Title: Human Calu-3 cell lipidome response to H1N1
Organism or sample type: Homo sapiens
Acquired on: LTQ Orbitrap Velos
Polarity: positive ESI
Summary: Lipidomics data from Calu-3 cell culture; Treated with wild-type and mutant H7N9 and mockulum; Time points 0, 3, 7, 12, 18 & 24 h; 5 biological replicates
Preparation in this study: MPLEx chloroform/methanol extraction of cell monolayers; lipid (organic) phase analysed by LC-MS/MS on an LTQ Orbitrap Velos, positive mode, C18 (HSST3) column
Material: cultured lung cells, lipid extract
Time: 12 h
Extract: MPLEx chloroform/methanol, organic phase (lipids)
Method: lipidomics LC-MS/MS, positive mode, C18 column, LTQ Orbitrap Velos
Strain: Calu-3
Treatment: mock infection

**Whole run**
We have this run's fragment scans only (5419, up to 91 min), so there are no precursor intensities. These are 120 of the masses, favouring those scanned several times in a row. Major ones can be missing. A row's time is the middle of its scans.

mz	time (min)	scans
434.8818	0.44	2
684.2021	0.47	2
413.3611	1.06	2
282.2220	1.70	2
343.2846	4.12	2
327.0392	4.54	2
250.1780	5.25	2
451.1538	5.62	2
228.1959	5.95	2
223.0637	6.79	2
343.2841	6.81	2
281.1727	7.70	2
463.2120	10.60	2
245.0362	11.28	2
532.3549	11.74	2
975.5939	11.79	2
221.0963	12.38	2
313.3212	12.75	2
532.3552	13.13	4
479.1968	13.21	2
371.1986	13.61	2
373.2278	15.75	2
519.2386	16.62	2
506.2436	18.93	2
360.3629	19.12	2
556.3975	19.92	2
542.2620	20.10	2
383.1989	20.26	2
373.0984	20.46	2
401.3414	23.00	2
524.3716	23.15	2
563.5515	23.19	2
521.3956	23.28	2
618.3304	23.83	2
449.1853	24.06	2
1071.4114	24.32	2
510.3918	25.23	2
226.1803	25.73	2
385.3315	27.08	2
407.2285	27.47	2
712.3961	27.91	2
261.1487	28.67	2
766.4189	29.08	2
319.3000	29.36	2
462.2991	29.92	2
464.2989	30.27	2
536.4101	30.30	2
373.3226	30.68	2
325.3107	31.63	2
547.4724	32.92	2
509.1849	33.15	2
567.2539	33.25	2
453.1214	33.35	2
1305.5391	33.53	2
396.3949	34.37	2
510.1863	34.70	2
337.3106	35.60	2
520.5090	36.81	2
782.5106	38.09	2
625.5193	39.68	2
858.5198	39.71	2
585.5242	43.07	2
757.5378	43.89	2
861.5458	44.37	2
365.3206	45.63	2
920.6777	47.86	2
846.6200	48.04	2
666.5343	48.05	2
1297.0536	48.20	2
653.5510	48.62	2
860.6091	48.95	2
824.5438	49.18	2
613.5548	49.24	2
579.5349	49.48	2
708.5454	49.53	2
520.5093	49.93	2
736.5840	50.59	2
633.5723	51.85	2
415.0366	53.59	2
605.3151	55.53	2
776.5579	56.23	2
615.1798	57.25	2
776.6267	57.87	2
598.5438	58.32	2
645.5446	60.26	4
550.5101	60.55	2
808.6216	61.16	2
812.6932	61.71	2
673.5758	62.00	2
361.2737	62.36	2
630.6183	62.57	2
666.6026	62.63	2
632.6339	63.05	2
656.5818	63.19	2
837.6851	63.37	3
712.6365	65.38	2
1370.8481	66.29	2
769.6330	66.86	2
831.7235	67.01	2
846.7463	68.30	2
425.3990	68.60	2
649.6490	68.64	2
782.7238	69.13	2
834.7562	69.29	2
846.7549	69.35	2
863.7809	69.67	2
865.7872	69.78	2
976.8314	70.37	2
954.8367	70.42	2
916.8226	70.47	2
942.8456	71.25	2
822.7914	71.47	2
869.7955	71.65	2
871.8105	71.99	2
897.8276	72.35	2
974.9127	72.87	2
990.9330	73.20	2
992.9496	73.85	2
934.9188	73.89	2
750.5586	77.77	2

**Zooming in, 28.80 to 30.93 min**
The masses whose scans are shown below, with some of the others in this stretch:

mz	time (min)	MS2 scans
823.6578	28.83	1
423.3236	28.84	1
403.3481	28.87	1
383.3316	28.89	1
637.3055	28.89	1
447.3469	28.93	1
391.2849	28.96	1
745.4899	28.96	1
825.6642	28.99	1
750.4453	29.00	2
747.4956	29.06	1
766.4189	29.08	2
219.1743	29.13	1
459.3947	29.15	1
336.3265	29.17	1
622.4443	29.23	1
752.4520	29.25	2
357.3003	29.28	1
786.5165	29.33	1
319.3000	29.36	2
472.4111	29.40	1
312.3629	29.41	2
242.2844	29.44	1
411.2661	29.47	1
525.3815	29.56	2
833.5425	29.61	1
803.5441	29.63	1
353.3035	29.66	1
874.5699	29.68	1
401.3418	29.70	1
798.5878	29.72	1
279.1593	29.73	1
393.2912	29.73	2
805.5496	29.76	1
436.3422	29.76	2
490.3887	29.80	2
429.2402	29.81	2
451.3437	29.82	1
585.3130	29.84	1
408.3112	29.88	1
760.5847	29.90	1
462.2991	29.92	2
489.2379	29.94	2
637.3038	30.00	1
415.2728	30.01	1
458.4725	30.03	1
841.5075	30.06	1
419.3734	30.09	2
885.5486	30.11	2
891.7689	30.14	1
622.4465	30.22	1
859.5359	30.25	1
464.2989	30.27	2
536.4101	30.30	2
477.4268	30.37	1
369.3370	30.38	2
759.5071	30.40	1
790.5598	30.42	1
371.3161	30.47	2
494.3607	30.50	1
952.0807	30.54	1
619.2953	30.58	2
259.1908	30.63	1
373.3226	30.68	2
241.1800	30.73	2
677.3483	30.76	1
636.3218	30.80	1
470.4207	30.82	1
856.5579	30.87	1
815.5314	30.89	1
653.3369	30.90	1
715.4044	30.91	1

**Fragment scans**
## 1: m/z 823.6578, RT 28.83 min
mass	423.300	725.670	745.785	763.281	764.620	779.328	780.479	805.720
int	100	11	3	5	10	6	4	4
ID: Ion formula probably C54H88NaO4+. Another ion of the same compound would help confirm this.

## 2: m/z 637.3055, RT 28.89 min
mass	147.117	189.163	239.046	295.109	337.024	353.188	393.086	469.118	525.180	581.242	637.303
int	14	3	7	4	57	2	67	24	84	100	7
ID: Ion formula probably C33H51O8P2+.
Structure candidates for C33H50O8P2 [M+H]+, most likely first:
  CC(C)(C)c1ccc(OP2(=O)OCC3(CO2)COP(=O)(Oc2ccc(C(C)(C)C)cc2C(C)(C)C)OC3)c(C(C)(C)C)c1 0.28
  none of these 0.72
Peaks:
  147.117 C11H15+
  239.046 C11H12O4P+
  295.109 C15H20O4P+
  337.024 C11H15O8P2+
  393.086 C15H23O8P2+
  469.118 C21H27O8P2+ (loss of C12H24)
  525.180 C25H35O8P2+ (loss of C8H16)
  581.242 C29H43O8P2+ (loss of C4H8)
  637.303 C33H51O8P2+ precursor

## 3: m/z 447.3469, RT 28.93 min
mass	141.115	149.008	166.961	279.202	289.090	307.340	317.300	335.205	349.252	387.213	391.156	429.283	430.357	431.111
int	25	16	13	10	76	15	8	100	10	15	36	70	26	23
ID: Ion formula probably C28H47O4+. Some main peaks are unassigned, so the spectrum may be mixed.

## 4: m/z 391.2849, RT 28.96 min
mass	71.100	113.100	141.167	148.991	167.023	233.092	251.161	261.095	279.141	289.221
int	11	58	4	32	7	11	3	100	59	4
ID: Ion formula probably C24H39O4+. This scan alone may not settle the call. Some main peaks are unassigned, so the spectrum may be mixed.

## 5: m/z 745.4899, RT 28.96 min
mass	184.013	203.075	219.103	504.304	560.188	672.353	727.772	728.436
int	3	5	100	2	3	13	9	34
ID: [M+NH4]+ of C44H61N3O6; a weak lead is CC(C)(C)c1cc(O)ccc1Cn1c(=O)n(Cc2cc(C(C)(C)C)c(O)c(C(C)(C)C)c2)c(=O)n(Cc2cc(C(C)(C)C)c(O)c(C(C)(C)C)c2)c1=O or something close to it. Another ion of the same compound would help confirm this.
Peaks:
  219.103 C16H13N+•

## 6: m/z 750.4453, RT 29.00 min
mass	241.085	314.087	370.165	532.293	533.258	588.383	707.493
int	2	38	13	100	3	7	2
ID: Comes out with scan 5, and the two masses fit one molecule, C44H61N3O6, as [M+NH4]+ there and [M+Na]+ here. So this ion is probably C44H61N3NaO6+.
Structure candidates for C44H61N3O6 [M+Na]+, most likely first:
  CC(C)(C)c1cc(Cn2c(=O)n(Cc3cc(C(C)(C)C)c(O)c(C(C)(C)C)c3)c(=O)n(Cc3cc(C(C)(C)C)c(O)c(C(C)(C)C)c3)c2=O)ccc1O 0.17
  none of these 0.83
Peaks:
  314.087 C14H15N2NaO5+•
  370.165 C21H24NO5+
  532.293 C33H39N3NaO2+

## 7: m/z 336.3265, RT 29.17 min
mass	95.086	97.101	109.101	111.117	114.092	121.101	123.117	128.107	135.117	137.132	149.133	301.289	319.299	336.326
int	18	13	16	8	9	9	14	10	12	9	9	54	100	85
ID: Ion formula C22H42NO+; adduct and structure open.
Peaks:
  95.086 C7H11+
  97.101 C7H13+
  109.101 C8H13+
  111.117 C8H15+
  114.092 C6H12NO+
  121.101 C9H13+
  123.117 C9H15+
  128.107 C7H14NO+
  135.117 C10H15+
  137.132 C10H17+ (loss of C12H25NO)
  149.133 C11H17+ (loss of C11H25NO)
  301.289 C22H37+ (loss of H2O + NH3)
  319.299 C22H39O+ (loss of NH3)
  336.326 C22H42NO+ precursor

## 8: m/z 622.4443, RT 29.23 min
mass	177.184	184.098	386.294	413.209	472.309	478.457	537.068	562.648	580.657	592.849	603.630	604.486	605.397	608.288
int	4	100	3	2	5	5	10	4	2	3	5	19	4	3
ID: Ion formula probably C32H65NO8P+. This scan alone may not settle the call.

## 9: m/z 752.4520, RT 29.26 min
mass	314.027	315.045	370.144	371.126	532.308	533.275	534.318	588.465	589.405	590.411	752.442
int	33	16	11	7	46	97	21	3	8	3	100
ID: Ion formula probably C44H61N3NaO6+. The selected precursor is its M+2 isotope peak.

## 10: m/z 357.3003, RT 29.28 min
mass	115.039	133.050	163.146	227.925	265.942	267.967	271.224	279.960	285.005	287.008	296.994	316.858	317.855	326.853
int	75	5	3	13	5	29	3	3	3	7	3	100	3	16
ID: Ion formula probably C21H41O4+. Some main peaks are unassigned, so the spectrum may be mixed.

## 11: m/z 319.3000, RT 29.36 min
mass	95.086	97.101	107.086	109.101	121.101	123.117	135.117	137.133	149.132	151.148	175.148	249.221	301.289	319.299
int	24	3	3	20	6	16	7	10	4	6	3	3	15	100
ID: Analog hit: FA 18:2 | [M+H-H2O]+ | delta +56.0626 | +C4H8. That gives C22H39O+. Probably C4H8 more (longer chain); the site is not known. The link is tentative.
Peaks:
  95.086 C7H11+
  97.101 C7H13+
  107.086 C8H11+
  109.101 C8H13+
  121.101 C9H13+ (loss of C13H26O)
  123.117 C9H15+ (loss of C13H24O)
  135.117 C10H15+ (loss of C12H24O)
  137.133 C10H17+ (loss of C12H22O)
  149.132 C11H17+ (loss of C11H22O)
  151.148 C11H19+ (loss of C11H20O)
  175.148 C13H19+ (loss of C9H20O)
  301.289 C22H37+ (loss of H2O)
  319.299 C22H39O+ precursor

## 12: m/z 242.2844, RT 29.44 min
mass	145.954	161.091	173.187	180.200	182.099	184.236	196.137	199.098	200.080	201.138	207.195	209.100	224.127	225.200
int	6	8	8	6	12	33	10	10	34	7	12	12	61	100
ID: Ion formula probably C16H36N+.

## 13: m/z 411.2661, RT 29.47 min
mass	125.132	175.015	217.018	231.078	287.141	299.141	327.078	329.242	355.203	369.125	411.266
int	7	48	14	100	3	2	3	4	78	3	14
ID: Ion formula probably C23H40O4P+.
Structure candidates for C23H39O4P [M+H]+, most likely first:
  CCCCOP(=O)(OCCCC)Oc1ccc(C2CCC(CCC)CC2)cc1 (in silico) 0.16
  none of these 0.84
Peaks:
  125.132 C9H17+
  175.015 C6H8O4P+
  231.078 C10H16O4P+ (loss of C13H24)
  355.203 C19H32O4P+ (loss of C4H8)
  411.266 C23H40O4P+ precursor

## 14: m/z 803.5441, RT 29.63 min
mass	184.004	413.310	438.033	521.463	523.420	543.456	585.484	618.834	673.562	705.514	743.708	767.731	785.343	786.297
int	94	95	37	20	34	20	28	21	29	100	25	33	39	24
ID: Ion formula probably C48H76NaO8+. This scan alone may not settle the call.

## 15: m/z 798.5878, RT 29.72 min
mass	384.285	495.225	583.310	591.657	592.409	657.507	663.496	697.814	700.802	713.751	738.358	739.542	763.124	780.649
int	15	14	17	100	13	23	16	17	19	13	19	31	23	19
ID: Ion formula probably C48H80NO8+. Another ion of the same compound would help confirm this.

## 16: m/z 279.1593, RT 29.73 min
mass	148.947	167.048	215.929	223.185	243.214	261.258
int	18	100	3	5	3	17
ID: Ion formula probably C16H23O4+. This scan alone may not settle the call. Some main peaks are unassigned, so the spectrum may be mixed.

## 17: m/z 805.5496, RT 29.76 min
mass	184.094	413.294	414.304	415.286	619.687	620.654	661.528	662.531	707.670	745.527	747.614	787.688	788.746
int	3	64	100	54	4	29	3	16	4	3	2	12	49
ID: Ion formula probably C45H78N2O8P+. This scan alone may not settle the call.

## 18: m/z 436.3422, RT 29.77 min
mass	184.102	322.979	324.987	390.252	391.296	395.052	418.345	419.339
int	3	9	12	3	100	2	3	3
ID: Ion formula probably C26H46NO4+. This scan alone may not settle the call. Some main peaks are unassigned, so the spectrum may be mixed.

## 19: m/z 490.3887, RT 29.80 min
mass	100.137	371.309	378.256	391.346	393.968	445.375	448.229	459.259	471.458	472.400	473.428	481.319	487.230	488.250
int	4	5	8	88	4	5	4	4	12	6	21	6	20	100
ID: Ion formula probably C30H52NO4+. This scan alone may not settle the call.

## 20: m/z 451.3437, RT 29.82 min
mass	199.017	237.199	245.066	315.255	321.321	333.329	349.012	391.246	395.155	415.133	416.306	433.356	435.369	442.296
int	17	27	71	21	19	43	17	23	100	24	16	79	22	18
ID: Precursor loses H2O + NH3 to 416.306.

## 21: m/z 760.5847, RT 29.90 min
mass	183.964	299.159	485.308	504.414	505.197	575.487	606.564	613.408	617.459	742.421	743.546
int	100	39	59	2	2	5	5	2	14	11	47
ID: Ion formula C42H83NO8P+; adduct and structure open. This scan alone may not settle the call.

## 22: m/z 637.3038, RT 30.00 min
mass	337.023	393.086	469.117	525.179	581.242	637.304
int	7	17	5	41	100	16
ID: Precursor loses C4H8 to 581.242. Formula candidates: C27H50NaO15+, score 0.68. If right, neutral C27H50O15, [M+Na]+. Assuming C27H50NaO15+: assigned product ions: 581.242 C23H42NaO15+, 525.179 C19H34NaO15+, 469.117 C15H26NaO15+, 393.086 C11H21O15+.

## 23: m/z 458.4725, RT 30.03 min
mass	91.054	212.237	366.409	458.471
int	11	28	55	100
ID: Likely benzyl-didodecyl-methylazanium, CCCCCCCCCCCC[N+](C)(CCCCCCCCCCCC)Cc1ccccc1 or a close isomer (C32H60N, [M]+). Class: Benzene and substituted derivatives.
Peaks:
  91.054 C7H7+
  212.237 C14H30N+
  366.409 C25H52N+ (loss of C7H8)
  458.471 C32H60N+ precursor

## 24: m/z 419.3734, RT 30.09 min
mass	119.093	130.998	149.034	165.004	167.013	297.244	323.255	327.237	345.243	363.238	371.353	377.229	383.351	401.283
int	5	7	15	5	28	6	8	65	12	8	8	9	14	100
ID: Ion formula C24H51O5+; adduct and structure open. This scan alone may not settle the call. Some main peaks are unassigned, so the spectrum may be mixed.

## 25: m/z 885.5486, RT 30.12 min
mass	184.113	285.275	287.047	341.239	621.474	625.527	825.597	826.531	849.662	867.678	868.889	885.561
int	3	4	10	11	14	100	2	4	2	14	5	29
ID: Ion formula probably C47H82O13P+.

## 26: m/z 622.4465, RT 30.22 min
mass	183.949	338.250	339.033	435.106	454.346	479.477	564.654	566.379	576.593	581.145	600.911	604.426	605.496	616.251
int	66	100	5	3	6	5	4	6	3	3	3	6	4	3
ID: Ion formula probably C32H65NO8P+. This scan alone may not settle the call.

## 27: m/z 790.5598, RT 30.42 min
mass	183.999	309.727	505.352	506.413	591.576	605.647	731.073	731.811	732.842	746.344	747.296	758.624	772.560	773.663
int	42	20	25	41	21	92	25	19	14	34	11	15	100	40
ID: Ion formula probably C42H81NO10P+. This scan alone may not settle the call.

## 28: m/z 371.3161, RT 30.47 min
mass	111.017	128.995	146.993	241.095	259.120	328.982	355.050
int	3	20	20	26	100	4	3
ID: Ion formula C22H43O4+; adduct and structure open. This scan alone may not settle the call. Some main peaks are unassigned, so the spectrum may be mixed.

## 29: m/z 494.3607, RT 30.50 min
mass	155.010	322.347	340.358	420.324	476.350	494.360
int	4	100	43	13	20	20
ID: Lipid LPE O-20:1 (C25H52NO6P, [M+H]+); chains and positions are not fixed.
Peaks:
  155.010 C3H8O5P+
  322.347 C22H44N+ (loss of C3H9O6P)
  340.358 C22H46NO+ (loss of C3H7O5P)
  420.324 C22H47NO4P+ (loss of C3H6O2)
  476.350 C25H51NO5P+ (loss of H2O)
  494.360 C25H53NO6P+ precursor

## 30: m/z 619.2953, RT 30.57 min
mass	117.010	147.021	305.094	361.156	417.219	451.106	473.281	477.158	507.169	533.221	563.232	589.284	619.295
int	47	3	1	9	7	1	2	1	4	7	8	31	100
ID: Precursor loses CH2O to 589.284, C4H8 to 563.232. Formula candidates: C33H49O7P2+, score 0.18.

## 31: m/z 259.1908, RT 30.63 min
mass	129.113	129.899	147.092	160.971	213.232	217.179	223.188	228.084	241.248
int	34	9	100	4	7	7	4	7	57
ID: Small ions: 147.092 C9H11N2+, 129.113 C5H13N4+.

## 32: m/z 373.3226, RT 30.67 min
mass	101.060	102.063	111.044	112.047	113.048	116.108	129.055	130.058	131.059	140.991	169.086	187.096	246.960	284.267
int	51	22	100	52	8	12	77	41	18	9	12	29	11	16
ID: Small ions: 129.055 C6H9O3+, 116.108 C6H14NO+, 111.044 C6H7O2+, 101.060 C5H9O2+.

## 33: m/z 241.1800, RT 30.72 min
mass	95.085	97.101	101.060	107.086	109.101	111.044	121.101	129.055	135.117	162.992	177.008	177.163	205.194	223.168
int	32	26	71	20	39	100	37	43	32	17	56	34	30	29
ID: Ion formula probably C14H25O3+.
Peaks:
  95.085 C7H11+ (loss of C7H14O3)
  97.101 C7H13+ (loss of C7H12O3)
  101.060 C5H9O2+ (loss of C9H16O)
  107.086 C8H11+ (loss of C6H14O3)
  109.101 C8H13+ (loss of C6H12O3)
  111.044 C6H7O2+ (loss of C8H18O)
  121.101 C9H13+ (loss of C5H12O3)
  129.055 C6H9O3+ (loss of C8H16)
  135.117 C10H15+ (loss of C4H10O3)
  177.163 C13H21+ (loss of CH2O2 + H2O)

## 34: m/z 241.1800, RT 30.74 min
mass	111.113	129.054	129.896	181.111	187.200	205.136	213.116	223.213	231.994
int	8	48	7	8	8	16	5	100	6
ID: Ion formula probably C14H25O3+. This scan alone may not settle the call. Some main peaks are unassigned, so the spectrum may be mixed.

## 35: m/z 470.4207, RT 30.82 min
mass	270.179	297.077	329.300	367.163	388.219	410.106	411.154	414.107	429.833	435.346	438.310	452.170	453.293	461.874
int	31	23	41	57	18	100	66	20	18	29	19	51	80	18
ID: Ion formula probably C28H56NO4+. Some main peaks are unassigned, so the spectrum may be mixed.

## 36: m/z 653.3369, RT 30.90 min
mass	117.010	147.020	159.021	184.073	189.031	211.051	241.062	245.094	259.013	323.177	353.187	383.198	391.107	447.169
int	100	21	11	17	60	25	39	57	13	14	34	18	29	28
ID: Ion formula probably C34H55O8P2+.
Peaks:
  147.020 C5H8O3P+
  159.021 C6H8O3P+
  189.031 C7H10O4P+
  211.051 C10H12O3P+
  241.062 C11H14O4P+
  245.094 C11H18O4P+
  259.013 C6H13O7P2+
  323.177 C18H28O3P+
  353.187 C19H30O4P+
  383.198 C20H32O5P+
  391.107 C16H25O7P2+
  447.169 C20H33O7P2+

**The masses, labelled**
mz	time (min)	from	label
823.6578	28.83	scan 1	tentatively C54H88NaO4+
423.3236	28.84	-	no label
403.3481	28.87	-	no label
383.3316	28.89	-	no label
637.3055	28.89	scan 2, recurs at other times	tentatively C33H51O8P2+ (perhaps background, or a peak's tail)
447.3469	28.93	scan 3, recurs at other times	tentatively C28H47O4+ (the spectrum may be mixed) (perhaps background, or a peak's tail)
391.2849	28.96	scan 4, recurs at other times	tentatively C24H39O4+ (the spectrum may be mixed) (perhaps background, or a peak's tail)
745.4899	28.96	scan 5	tentatively CC(C)(C)c1cc(O)ccc1Cn1c(=O)n(Cc2cc(C(C)(C)C)c(O)c(C(C)(C)C)c2)c(=O)n(Cc2cc(C(C)(C)C)c(O)c(C(C)(C)C)c2)c1=O or an isomer, C44H61N3O6 [M+NH4]+, usually a lab contaminant
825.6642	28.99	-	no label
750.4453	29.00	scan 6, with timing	probably [M+Na]+ of the molecule that gives 745.4899 (C44H61N3O6), usually a lab contaminant
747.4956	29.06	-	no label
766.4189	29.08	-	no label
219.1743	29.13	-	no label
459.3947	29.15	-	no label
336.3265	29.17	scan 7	C22H42NO+
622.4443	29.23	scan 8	tentatively C32H65NO8P+
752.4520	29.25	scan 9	perhaps an isotope peak of C44H61N3NaO6+
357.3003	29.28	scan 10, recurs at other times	tentatively C21H41O4+ (the spectrum may be mixed) (perhaps background, or a peak's tail)
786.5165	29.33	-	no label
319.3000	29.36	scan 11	C22H39O+
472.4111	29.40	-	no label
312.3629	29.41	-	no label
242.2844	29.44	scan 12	tentatively C16H36N+
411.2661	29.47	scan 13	tentatively C23H40O4P+
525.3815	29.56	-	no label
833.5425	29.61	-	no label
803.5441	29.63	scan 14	tentatively C48H76NaO8+
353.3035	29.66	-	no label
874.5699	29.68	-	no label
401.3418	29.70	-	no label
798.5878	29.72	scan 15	tentatively C48H80NO8+
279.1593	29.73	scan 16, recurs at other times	tentatively C16H23O4+ (the spectrum may be mixed) (perhaps background, or a peak's tail)
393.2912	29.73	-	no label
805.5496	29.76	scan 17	tentatively C45H78N2O8P+
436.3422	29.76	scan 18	tentatively C26H46NO4+ (the spectrum may be mixed)
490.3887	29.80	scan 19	tentatively C30H52NO4+
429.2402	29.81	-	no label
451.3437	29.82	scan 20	no label
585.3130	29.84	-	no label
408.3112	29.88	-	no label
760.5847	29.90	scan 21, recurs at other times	probably C42H83NO8P+ (perhaps background, or a peak's tail)
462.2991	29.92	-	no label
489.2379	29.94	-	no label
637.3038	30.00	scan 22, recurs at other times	no label (perhaps background, or a peak's tail)
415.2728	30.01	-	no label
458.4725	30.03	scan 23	likely benzyl-didodecyl-methylazanium or an isomer, C32H60N [M]+, usually a lab contaminant
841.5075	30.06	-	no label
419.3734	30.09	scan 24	probably C24H51O5+ (the spectrum may be mixed)
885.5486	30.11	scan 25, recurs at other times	tentatively C47H82O13P+ (perhaps background, or a peak's tail)
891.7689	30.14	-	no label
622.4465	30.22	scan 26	tentatively C32H65NO8P+
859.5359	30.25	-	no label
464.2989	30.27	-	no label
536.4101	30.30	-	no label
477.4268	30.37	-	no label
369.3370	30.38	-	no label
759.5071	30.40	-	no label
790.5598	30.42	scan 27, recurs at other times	tentatively C42H81NO10P+ (perhaps background, or a peak's tail)
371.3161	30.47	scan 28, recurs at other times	probably C22H43O4+ (the spectrum may be mixed) (perhaps background, or a peak's tail)
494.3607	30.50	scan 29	LPE O-20:1, C25H52NO6P [M+H]+
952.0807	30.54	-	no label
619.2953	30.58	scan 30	no label
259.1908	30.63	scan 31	no label
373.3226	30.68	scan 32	no label
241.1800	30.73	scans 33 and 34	tentatively C14H25O3+
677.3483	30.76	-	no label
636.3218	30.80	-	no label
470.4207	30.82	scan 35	tentatively C28H56NO4+ (the spectrum may be mixed)
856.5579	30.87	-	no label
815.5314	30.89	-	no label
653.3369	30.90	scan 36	tentatively C34H55O8P2+
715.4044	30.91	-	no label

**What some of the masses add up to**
- At 28.96 min, 2 masses probably come from one molecule, tentatively CC(C)(C)c1cc(O)ccc1Cn1c(=O)n(Cc2cc(C(C)(C)C)c(O)c(C(C)(C)C)c2)c(=O)n(Cc2cc(C(C)(C)C)c(O)c(C(C)(C)C)c2)c1=O or an isomer (C44H61N3O6), usually a lab contaminant: 745.4899 [M+NH4]+ and 750.4453 [M+Na]+.